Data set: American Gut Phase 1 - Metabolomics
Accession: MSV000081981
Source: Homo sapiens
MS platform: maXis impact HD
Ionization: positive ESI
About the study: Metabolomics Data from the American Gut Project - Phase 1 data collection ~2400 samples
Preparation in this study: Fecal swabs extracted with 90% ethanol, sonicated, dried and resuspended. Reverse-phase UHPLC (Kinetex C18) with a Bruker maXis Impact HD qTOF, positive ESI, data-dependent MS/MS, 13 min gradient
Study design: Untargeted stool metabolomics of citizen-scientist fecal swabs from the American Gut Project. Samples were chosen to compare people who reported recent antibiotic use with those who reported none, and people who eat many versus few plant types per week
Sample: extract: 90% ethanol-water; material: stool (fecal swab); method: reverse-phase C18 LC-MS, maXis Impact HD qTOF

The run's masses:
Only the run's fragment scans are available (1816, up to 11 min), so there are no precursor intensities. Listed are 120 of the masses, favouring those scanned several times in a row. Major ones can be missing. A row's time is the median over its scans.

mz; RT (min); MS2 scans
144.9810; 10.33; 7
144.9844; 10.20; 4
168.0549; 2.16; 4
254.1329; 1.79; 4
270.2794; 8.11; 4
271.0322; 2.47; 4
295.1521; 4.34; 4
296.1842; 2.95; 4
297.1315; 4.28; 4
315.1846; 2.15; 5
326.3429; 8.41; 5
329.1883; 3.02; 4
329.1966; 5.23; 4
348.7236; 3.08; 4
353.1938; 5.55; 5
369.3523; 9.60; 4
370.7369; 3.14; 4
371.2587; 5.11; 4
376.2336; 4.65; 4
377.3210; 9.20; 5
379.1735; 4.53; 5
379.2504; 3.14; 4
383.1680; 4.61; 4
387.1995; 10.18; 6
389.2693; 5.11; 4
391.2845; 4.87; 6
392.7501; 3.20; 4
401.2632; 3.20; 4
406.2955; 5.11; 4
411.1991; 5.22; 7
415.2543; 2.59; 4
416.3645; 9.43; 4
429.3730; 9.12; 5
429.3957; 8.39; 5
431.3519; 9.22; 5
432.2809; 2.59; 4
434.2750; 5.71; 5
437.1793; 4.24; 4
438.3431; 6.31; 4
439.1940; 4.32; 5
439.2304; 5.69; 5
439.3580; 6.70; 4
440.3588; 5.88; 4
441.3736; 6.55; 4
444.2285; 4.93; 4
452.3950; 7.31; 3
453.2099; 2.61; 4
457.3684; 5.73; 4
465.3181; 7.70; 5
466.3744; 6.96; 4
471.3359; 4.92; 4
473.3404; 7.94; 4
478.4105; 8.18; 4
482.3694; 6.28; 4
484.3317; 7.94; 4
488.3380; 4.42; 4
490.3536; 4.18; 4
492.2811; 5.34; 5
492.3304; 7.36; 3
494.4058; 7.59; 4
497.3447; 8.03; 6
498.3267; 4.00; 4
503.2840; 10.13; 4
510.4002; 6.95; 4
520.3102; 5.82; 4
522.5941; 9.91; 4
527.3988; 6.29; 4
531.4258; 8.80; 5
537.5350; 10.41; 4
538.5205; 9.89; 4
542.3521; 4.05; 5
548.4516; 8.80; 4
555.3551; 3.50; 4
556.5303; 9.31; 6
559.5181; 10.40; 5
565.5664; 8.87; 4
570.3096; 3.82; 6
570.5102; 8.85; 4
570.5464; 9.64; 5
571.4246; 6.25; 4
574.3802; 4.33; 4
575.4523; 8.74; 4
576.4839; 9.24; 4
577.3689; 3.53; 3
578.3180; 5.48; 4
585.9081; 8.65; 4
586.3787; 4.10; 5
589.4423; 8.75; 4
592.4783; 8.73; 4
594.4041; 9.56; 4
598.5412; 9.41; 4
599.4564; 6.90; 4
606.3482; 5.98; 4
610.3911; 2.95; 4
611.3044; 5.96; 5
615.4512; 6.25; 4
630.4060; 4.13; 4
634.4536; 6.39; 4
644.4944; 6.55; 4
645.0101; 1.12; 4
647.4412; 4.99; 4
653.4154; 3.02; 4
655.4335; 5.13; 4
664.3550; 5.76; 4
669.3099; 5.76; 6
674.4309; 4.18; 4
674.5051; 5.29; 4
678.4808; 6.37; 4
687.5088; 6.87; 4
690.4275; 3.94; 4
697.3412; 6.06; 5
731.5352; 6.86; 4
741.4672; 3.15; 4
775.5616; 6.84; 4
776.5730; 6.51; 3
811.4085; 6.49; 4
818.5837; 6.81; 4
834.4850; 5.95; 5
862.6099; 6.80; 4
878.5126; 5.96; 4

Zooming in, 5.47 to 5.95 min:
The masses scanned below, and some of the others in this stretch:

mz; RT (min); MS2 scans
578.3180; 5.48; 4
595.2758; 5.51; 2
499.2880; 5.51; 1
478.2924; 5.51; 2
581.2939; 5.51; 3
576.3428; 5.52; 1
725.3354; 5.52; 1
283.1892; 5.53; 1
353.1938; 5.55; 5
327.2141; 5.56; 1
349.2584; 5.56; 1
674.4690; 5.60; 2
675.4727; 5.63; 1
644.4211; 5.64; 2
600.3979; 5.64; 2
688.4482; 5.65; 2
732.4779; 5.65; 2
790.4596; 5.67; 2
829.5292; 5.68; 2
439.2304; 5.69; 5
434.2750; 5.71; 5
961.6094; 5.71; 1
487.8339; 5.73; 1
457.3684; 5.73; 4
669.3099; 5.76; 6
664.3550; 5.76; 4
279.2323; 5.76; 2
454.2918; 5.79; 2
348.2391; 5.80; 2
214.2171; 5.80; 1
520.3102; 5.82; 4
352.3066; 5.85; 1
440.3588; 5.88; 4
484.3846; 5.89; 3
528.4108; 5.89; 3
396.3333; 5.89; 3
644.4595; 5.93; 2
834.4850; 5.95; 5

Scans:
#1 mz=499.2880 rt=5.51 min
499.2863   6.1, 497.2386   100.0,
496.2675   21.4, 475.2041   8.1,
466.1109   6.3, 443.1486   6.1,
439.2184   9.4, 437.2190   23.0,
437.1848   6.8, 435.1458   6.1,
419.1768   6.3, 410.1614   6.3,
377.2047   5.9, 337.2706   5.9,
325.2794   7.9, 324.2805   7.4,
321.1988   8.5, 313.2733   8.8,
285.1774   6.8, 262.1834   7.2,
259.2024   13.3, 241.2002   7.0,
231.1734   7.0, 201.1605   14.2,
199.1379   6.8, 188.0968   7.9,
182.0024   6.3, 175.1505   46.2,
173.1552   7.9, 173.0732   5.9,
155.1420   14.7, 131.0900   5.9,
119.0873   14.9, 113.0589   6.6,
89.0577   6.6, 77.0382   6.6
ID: Tentative composition C26H43O9+. This scan alone may not settle the call. Much of the strong signal is not assigned to this ion.

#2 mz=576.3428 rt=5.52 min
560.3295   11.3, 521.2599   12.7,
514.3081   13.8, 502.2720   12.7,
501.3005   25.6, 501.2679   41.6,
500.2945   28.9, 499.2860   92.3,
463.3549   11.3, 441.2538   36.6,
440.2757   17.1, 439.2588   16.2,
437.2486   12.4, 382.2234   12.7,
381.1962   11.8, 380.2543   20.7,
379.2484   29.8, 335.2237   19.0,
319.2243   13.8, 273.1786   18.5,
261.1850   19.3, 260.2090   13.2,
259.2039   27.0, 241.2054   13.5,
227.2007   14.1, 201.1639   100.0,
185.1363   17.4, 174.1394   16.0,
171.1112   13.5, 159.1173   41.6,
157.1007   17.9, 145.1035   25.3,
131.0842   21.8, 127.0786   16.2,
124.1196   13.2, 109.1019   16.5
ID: Fragments with one fitting formula: 159.1173 C12H15+, 157.1007 C12H13+, 109.1019 C8H13+.

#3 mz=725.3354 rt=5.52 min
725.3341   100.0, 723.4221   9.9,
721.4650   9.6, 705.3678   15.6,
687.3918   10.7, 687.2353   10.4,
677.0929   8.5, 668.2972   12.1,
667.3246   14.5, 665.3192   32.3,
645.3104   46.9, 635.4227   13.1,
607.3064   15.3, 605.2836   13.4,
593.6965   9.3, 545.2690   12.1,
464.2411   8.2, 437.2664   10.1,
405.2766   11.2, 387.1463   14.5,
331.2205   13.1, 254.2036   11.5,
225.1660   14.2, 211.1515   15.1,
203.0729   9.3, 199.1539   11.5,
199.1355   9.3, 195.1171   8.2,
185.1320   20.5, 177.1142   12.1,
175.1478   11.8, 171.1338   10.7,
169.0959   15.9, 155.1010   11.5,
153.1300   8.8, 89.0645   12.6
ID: Tentative composition C34H54NaO15+. This scan alone may not settle the call.

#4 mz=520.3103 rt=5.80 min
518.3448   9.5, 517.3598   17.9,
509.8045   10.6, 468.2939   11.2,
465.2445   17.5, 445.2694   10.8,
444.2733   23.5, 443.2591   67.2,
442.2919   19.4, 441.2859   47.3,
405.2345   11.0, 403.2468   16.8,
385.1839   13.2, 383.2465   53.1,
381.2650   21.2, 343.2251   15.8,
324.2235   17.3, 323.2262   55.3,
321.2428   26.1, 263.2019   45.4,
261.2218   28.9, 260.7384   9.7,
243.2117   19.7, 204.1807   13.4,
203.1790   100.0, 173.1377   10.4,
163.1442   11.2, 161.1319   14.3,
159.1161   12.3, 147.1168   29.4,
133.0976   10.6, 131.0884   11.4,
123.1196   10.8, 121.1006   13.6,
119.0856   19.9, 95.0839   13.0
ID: Composition C25H46NO10+; not identified further. This scan alone may not settle the call.
Peak formulas, by exact mass: 119.0856 C9H11+; 121.1006 C9H13+; 147.1168 C11H15+; 159.1161 C12H15+; 161.1319 C12H17+; 203.1790 C15H23+; 243.2117 C18H27+; 261.2218 C18H29O+; 321.2428 C20H33O3+; 343.2251 C22H31O3+; 381.2650 C22H37O5+; 383.2465 C24H33NO3+•; 403.2468 C24H35O5+; 441.2859 C24H41O7+; 444.2733 C23H40O8+•

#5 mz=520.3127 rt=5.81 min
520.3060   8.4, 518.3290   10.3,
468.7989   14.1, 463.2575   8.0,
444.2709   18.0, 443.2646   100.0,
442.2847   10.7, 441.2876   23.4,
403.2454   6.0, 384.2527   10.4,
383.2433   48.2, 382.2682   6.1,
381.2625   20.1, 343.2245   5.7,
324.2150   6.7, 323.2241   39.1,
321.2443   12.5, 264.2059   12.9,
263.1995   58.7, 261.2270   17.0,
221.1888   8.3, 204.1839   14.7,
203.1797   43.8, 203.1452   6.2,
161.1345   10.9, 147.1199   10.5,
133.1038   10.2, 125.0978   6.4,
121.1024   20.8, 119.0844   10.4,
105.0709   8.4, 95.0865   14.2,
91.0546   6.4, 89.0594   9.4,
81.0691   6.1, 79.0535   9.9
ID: Composition C25H46NO10+; not identified further. This scan alone may not settle the call.
Peak formulas, by exact mass: 79.0535 C6H7+; 81.0691 C6H9+; 89.0594 C4H9O2+; 91.0546 C7H7+; 119.0844 C9H11+; 203.1797 C15H23+; 221.1888 C15H25O+; 263.1995 C17H27O2+; 321.2443 C23H31N+•; 323.2241 C22H29NO+•; 324.2150 C18H30NO4+; 343.2245 C22H31O3+; 381.2625 C22H37O5+; 383.2433 C21H35O6+; 384.2527 C24H34NO3+; 403.2454 C24H35O5+; 443.2646 C23H39O8+; 520.3060 precursor

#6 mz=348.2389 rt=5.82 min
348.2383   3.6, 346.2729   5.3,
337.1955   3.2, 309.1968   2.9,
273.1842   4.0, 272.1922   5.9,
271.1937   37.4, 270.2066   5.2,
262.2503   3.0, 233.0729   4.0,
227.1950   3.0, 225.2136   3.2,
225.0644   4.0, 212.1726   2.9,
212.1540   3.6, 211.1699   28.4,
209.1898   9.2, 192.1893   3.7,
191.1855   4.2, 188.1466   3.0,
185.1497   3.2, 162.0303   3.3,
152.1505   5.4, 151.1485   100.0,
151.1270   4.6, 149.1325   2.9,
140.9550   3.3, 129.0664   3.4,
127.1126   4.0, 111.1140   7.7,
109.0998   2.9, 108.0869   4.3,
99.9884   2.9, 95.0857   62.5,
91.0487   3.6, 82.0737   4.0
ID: Tentative composition C17H34NO6+. This scan alone may not settle the call.
Peak formulas, by exact mass: 95.0857 C7H11+; 151.1485 C11H19+; 209.1898 C14H25O+; 211.1699 C13H23O2+; 270.2066 C15H28NO3+; 348.2383 precursor

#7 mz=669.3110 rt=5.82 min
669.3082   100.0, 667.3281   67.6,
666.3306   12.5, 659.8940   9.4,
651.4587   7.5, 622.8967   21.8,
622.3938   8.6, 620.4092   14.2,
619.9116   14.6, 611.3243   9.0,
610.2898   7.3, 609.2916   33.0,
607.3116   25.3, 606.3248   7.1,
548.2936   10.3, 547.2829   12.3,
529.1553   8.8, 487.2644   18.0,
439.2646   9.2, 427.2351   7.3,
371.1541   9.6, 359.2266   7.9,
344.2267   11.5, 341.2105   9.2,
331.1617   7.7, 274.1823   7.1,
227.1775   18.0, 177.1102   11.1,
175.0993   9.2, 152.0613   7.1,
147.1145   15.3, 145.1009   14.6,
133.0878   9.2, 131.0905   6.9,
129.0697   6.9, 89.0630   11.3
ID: Tentative composition C31H50NaO14+. This scan alone may not settle the call.

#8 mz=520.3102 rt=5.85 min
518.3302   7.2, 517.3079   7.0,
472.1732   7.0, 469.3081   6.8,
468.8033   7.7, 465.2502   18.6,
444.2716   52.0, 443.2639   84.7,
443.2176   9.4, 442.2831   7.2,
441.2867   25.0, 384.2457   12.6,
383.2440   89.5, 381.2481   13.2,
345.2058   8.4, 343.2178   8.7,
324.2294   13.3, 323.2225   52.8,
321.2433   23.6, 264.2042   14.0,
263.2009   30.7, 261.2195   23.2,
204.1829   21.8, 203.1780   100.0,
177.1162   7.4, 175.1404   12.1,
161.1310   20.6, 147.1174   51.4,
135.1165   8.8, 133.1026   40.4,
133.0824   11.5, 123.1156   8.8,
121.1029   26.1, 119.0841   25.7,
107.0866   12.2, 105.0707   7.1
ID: Composition C25H46NO10+; not identified further. This scan alone may not settle the call.
Peak formulas, by exact mass: 135.1165 C10H15+; 147.1174 C11H15+; 203.1780 C15H23+; 261.2195 C18H29O+; 263.2009 C17H27O2+; 321.2433 C20H33O3+; 323.2225 C19H31O4+; 324.2294 C19H32O4+•; 381.2481 C18H37O8+; 443.2639 C23H39O8+; 444.2716 C23H40O8+•

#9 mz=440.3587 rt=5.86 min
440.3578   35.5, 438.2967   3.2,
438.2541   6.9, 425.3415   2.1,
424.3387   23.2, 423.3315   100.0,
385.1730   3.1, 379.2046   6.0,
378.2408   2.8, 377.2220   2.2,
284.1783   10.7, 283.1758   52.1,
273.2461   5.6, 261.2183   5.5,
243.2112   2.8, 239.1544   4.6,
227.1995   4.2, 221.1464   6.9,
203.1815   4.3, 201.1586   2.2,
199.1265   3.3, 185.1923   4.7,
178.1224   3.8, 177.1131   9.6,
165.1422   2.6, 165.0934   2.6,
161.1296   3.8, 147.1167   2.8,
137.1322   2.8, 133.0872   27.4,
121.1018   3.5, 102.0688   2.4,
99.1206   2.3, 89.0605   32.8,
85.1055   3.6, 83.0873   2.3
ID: C22H50NO7+; most likely C22H46O7 as [M+NH4]+. No structure assigned. Class: Organooxygen compounds. This scan alone may not settle the call.
Peak formulas, by exact mass: 89.0605 C4H9O2+; 227.1995 C14H27O2+; 283.1758 C12H27O7+; 423.3315 C22H47O7+; 440.3578 precursor
Possible structures for C22H46O7 [M+NH4]+ (probability): CCCCCCCCCCOCCOCCOCCOCCOCCOCCO 0.37; CCCCCCCCC(C)OCCOCCOCCOCCOCCOCCO (in silico) 0.04; CCCCCC(CCC)COCCOCCOCCOCCOCCOCCO 0.04; other 0.55

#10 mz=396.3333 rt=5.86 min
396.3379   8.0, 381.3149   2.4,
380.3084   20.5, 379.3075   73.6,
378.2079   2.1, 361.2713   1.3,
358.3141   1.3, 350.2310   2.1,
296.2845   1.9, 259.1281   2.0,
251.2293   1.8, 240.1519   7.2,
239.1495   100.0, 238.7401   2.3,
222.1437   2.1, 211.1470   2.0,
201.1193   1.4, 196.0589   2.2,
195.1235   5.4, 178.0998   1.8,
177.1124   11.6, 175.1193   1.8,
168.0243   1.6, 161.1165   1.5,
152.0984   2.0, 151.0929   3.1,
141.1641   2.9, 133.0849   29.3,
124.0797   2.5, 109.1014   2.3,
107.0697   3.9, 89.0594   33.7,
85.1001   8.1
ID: Tentatively 2-[2-[2-[2-(2-decoxyethoxy)ethoxy]ethoxy]ethoxy]ethanol, CCCCCCCCCCOCCOCCOCCOCCOCCO or a related isomer (C20H42O6, [M+NH4]+). Class: Organooxygen compounds.
Peak formulas, by exact mass: 85.1001 C6H13+; 89.0594 C4H9O2+; 195.1235 C8H19O5+; 239.1495 C10H23O6+

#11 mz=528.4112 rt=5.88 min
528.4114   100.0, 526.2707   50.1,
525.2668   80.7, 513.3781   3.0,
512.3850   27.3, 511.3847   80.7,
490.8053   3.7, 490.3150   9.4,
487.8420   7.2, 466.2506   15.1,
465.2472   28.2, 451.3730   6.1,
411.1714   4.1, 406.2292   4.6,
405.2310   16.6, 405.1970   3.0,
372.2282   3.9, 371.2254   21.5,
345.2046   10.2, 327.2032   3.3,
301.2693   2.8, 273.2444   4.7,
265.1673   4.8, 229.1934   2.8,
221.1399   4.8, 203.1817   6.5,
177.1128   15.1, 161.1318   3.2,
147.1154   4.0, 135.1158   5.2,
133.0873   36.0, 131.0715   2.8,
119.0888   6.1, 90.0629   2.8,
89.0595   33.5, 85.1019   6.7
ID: C26H58NO9+; most likely C26H54O9 as [M+NH4]+. No structure assigned.

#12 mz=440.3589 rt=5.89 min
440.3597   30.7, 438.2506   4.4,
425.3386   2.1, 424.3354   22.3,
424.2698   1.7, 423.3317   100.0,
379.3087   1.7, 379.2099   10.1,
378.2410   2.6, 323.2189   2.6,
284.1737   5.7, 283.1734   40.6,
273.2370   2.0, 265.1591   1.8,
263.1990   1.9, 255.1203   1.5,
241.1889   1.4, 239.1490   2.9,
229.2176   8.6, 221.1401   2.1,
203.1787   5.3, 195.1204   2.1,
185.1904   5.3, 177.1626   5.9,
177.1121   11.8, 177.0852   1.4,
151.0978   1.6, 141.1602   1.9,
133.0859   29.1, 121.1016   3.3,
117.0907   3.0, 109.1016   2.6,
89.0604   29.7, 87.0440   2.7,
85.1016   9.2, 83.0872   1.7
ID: Tentatively CCCCCCCCCCOCCOCCOCCOCCOCCOCCO or a related isomer (C22H46O7, [M+NH4]+). Class: Organooxygen compounds.
Peak formulas, by exact mass: 85.1016 C6H13+; 89.0604 C4H9O2+; 177.1626 C13H21+; 185.1904 C12H25O+; 203.1787 C15H23+; 283.1734 C12H27O7+; 423.3317 C22H47O7+; 440.3597 precursor

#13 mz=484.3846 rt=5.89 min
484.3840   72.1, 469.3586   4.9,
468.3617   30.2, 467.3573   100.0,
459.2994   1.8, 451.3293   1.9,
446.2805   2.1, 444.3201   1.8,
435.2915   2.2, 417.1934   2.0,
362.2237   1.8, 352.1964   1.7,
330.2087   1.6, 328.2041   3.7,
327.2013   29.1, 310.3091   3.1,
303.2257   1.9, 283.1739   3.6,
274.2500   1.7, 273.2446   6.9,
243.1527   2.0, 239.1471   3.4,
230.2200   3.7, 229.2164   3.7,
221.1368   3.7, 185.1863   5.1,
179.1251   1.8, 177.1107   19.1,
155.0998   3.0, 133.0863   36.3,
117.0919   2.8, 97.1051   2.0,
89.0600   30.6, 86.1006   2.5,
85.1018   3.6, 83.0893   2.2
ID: Tentatively CCCCCCCCCCOCCOCCOCCOCCOCCOCCOCCO or a related isomer (C24H50O8, [M+NH4]+). Class: Organooxygen compounds.
Peak formulas, by exact mass: 89.0600 C4H9O2+; 327.2013 C14H31O8+; 467.3573 C24H51O8+; 484.3840 precursor

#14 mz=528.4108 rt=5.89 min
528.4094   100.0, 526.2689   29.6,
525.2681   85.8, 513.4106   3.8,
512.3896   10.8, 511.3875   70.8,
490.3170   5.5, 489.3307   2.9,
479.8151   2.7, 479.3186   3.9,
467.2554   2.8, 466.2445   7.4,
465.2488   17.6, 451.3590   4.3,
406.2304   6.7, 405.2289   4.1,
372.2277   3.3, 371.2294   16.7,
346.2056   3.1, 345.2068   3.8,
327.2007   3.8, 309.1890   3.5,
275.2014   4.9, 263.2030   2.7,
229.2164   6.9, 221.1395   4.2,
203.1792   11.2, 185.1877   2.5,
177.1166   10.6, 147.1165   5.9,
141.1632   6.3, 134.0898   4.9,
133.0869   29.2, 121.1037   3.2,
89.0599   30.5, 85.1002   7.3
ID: Tentative composition C26H58NO9+. This scan alone may not settle the call.

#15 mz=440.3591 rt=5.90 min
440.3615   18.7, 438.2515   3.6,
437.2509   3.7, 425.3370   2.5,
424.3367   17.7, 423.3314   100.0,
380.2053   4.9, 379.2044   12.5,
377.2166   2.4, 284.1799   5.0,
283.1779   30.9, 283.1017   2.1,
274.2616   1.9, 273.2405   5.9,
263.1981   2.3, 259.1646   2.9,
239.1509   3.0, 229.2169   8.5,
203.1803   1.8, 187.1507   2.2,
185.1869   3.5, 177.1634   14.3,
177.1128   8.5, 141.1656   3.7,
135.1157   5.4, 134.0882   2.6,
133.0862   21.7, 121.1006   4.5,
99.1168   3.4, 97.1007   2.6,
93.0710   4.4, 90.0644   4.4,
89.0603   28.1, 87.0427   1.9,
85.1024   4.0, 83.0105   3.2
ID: Tentatively CCCCCCCCCCOCCOCCOCCOCCOCCOCCO or a related isomer (C22H46O7, [M+NH4]+). Class: Organooxygen compounds.
Peak formulas, by exact mass: 89.0603 C4H9O2+; 121.1006 C9H13+; 135.1157 C10H15+; 177.1634 C13H21+; 229.2169 C14H29O2+; 423.3314 C22H47O7+; 440.3615 precursor

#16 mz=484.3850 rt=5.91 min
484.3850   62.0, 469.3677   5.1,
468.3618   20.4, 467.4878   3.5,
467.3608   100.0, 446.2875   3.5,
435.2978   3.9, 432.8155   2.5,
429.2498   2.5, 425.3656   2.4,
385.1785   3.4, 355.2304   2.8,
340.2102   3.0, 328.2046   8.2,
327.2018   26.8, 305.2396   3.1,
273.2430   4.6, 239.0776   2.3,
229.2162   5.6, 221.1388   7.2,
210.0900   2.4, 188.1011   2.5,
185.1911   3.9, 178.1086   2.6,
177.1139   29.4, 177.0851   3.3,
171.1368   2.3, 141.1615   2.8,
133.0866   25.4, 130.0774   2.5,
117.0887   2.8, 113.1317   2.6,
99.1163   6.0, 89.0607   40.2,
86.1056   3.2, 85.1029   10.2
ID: Tentative composition C24H54NO8+. This scan alone may not settle the call.

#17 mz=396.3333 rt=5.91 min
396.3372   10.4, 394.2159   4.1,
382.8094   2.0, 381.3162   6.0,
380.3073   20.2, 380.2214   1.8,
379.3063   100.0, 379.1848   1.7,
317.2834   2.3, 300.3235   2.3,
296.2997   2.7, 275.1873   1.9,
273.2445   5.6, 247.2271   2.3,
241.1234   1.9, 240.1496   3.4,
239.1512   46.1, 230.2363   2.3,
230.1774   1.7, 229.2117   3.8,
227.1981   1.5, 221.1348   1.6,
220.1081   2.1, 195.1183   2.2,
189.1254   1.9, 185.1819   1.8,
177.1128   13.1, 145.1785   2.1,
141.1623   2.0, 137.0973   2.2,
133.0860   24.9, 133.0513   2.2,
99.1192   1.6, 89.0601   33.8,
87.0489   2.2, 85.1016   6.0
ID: Tentatively 2-[2-[2-[2-(2-decoxyethoxy)ethoxy]ethoxy]ethoxy]ethanol, CCCCCCCCCCOCCOCCOCCOCCOCCO or a related isomer (C20H42O6, [M+NH4]+). Class: Organooxygen compounds. This scan alone may not settle the call.
Peak formulas, by exact mass: 85.1016 C6H13+; 89.0601 C4H9O2+; 379.3063 C20H43O6+

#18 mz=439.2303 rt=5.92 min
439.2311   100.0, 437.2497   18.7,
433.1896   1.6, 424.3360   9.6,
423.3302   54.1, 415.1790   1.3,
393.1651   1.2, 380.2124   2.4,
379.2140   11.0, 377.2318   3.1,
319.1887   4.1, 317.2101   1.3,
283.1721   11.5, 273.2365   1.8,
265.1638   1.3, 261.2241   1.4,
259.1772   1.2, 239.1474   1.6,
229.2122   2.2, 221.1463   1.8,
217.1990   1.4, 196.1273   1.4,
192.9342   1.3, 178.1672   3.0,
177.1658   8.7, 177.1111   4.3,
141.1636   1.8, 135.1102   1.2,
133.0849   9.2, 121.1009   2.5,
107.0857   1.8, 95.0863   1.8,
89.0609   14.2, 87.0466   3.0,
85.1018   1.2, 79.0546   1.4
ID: Tentative composition C21H36NaO8+. This scan alone may not settle the call.

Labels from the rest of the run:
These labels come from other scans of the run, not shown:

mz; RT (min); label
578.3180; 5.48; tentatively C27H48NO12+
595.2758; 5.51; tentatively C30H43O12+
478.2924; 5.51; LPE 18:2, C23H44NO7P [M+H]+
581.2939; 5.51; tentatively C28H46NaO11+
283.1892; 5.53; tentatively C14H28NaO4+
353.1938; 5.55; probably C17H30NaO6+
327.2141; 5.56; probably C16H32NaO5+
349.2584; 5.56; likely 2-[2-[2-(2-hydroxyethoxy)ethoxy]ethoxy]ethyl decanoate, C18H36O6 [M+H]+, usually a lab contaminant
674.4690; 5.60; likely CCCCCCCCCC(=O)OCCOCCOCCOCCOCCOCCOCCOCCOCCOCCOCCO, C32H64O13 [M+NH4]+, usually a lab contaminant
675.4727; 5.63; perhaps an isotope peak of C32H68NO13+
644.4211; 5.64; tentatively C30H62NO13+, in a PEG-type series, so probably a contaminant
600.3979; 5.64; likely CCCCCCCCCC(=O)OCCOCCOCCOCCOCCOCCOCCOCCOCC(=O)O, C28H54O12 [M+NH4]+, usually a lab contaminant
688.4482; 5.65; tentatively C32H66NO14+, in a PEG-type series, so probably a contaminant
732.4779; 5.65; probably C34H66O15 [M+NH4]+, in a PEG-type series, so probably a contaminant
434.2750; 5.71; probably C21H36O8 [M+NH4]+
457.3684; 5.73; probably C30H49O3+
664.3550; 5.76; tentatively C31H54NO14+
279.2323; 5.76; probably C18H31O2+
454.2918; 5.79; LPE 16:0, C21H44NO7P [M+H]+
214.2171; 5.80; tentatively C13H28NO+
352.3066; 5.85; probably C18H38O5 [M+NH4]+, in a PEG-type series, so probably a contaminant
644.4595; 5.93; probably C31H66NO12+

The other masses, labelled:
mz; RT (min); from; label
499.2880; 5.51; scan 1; tentatively C26H43O9+ (the spectrum may be mixed)
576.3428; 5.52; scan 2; unknown
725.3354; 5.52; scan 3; tentatively C34H54NaO15+
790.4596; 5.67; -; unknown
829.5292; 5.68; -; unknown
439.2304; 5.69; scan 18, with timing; probably [M+Na]+ of the molecule that gives 434.2750 (C21H36O8)
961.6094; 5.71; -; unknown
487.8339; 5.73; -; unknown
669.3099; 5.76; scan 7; tentatively C31H50NaO14+
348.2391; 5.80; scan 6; tentatively C17H34NO6+
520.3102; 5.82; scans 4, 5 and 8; probably C25H46NO10+
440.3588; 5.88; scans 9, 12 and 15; tentatively CCCCCCCCCCOCCOCCOCCOCCOCCOCCO or an isomer, C22H46O7 [M+NH4]+, usually a lab contaminant
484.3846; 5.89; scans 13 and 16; tentatively CCCCCCCCCCOCCOCCOCCOCCOCCOCCOCCO or an isomer, C24H50O8 [M+NH4]+, usually a lab contaminant
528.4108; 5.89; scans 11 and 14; probably C26H54O9 [M+NH4]+, in a PEG-type series, so probably a contaminant
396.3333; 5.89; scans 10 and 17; tentatively 2-[2-[2-[2-(2-decoxyethoxy)ethoxy]ethoxy]ethoxy]ethanol or an isomer, C20H42O6 [M+NH4]+, usually a lab contaminant
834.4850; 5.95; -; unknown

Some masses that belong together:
- At 5.71 min, 2 masses probably come from one molecule, C21H36O8: 434.2750 [M+NH4]+ and 439.2304 [M+Na]+.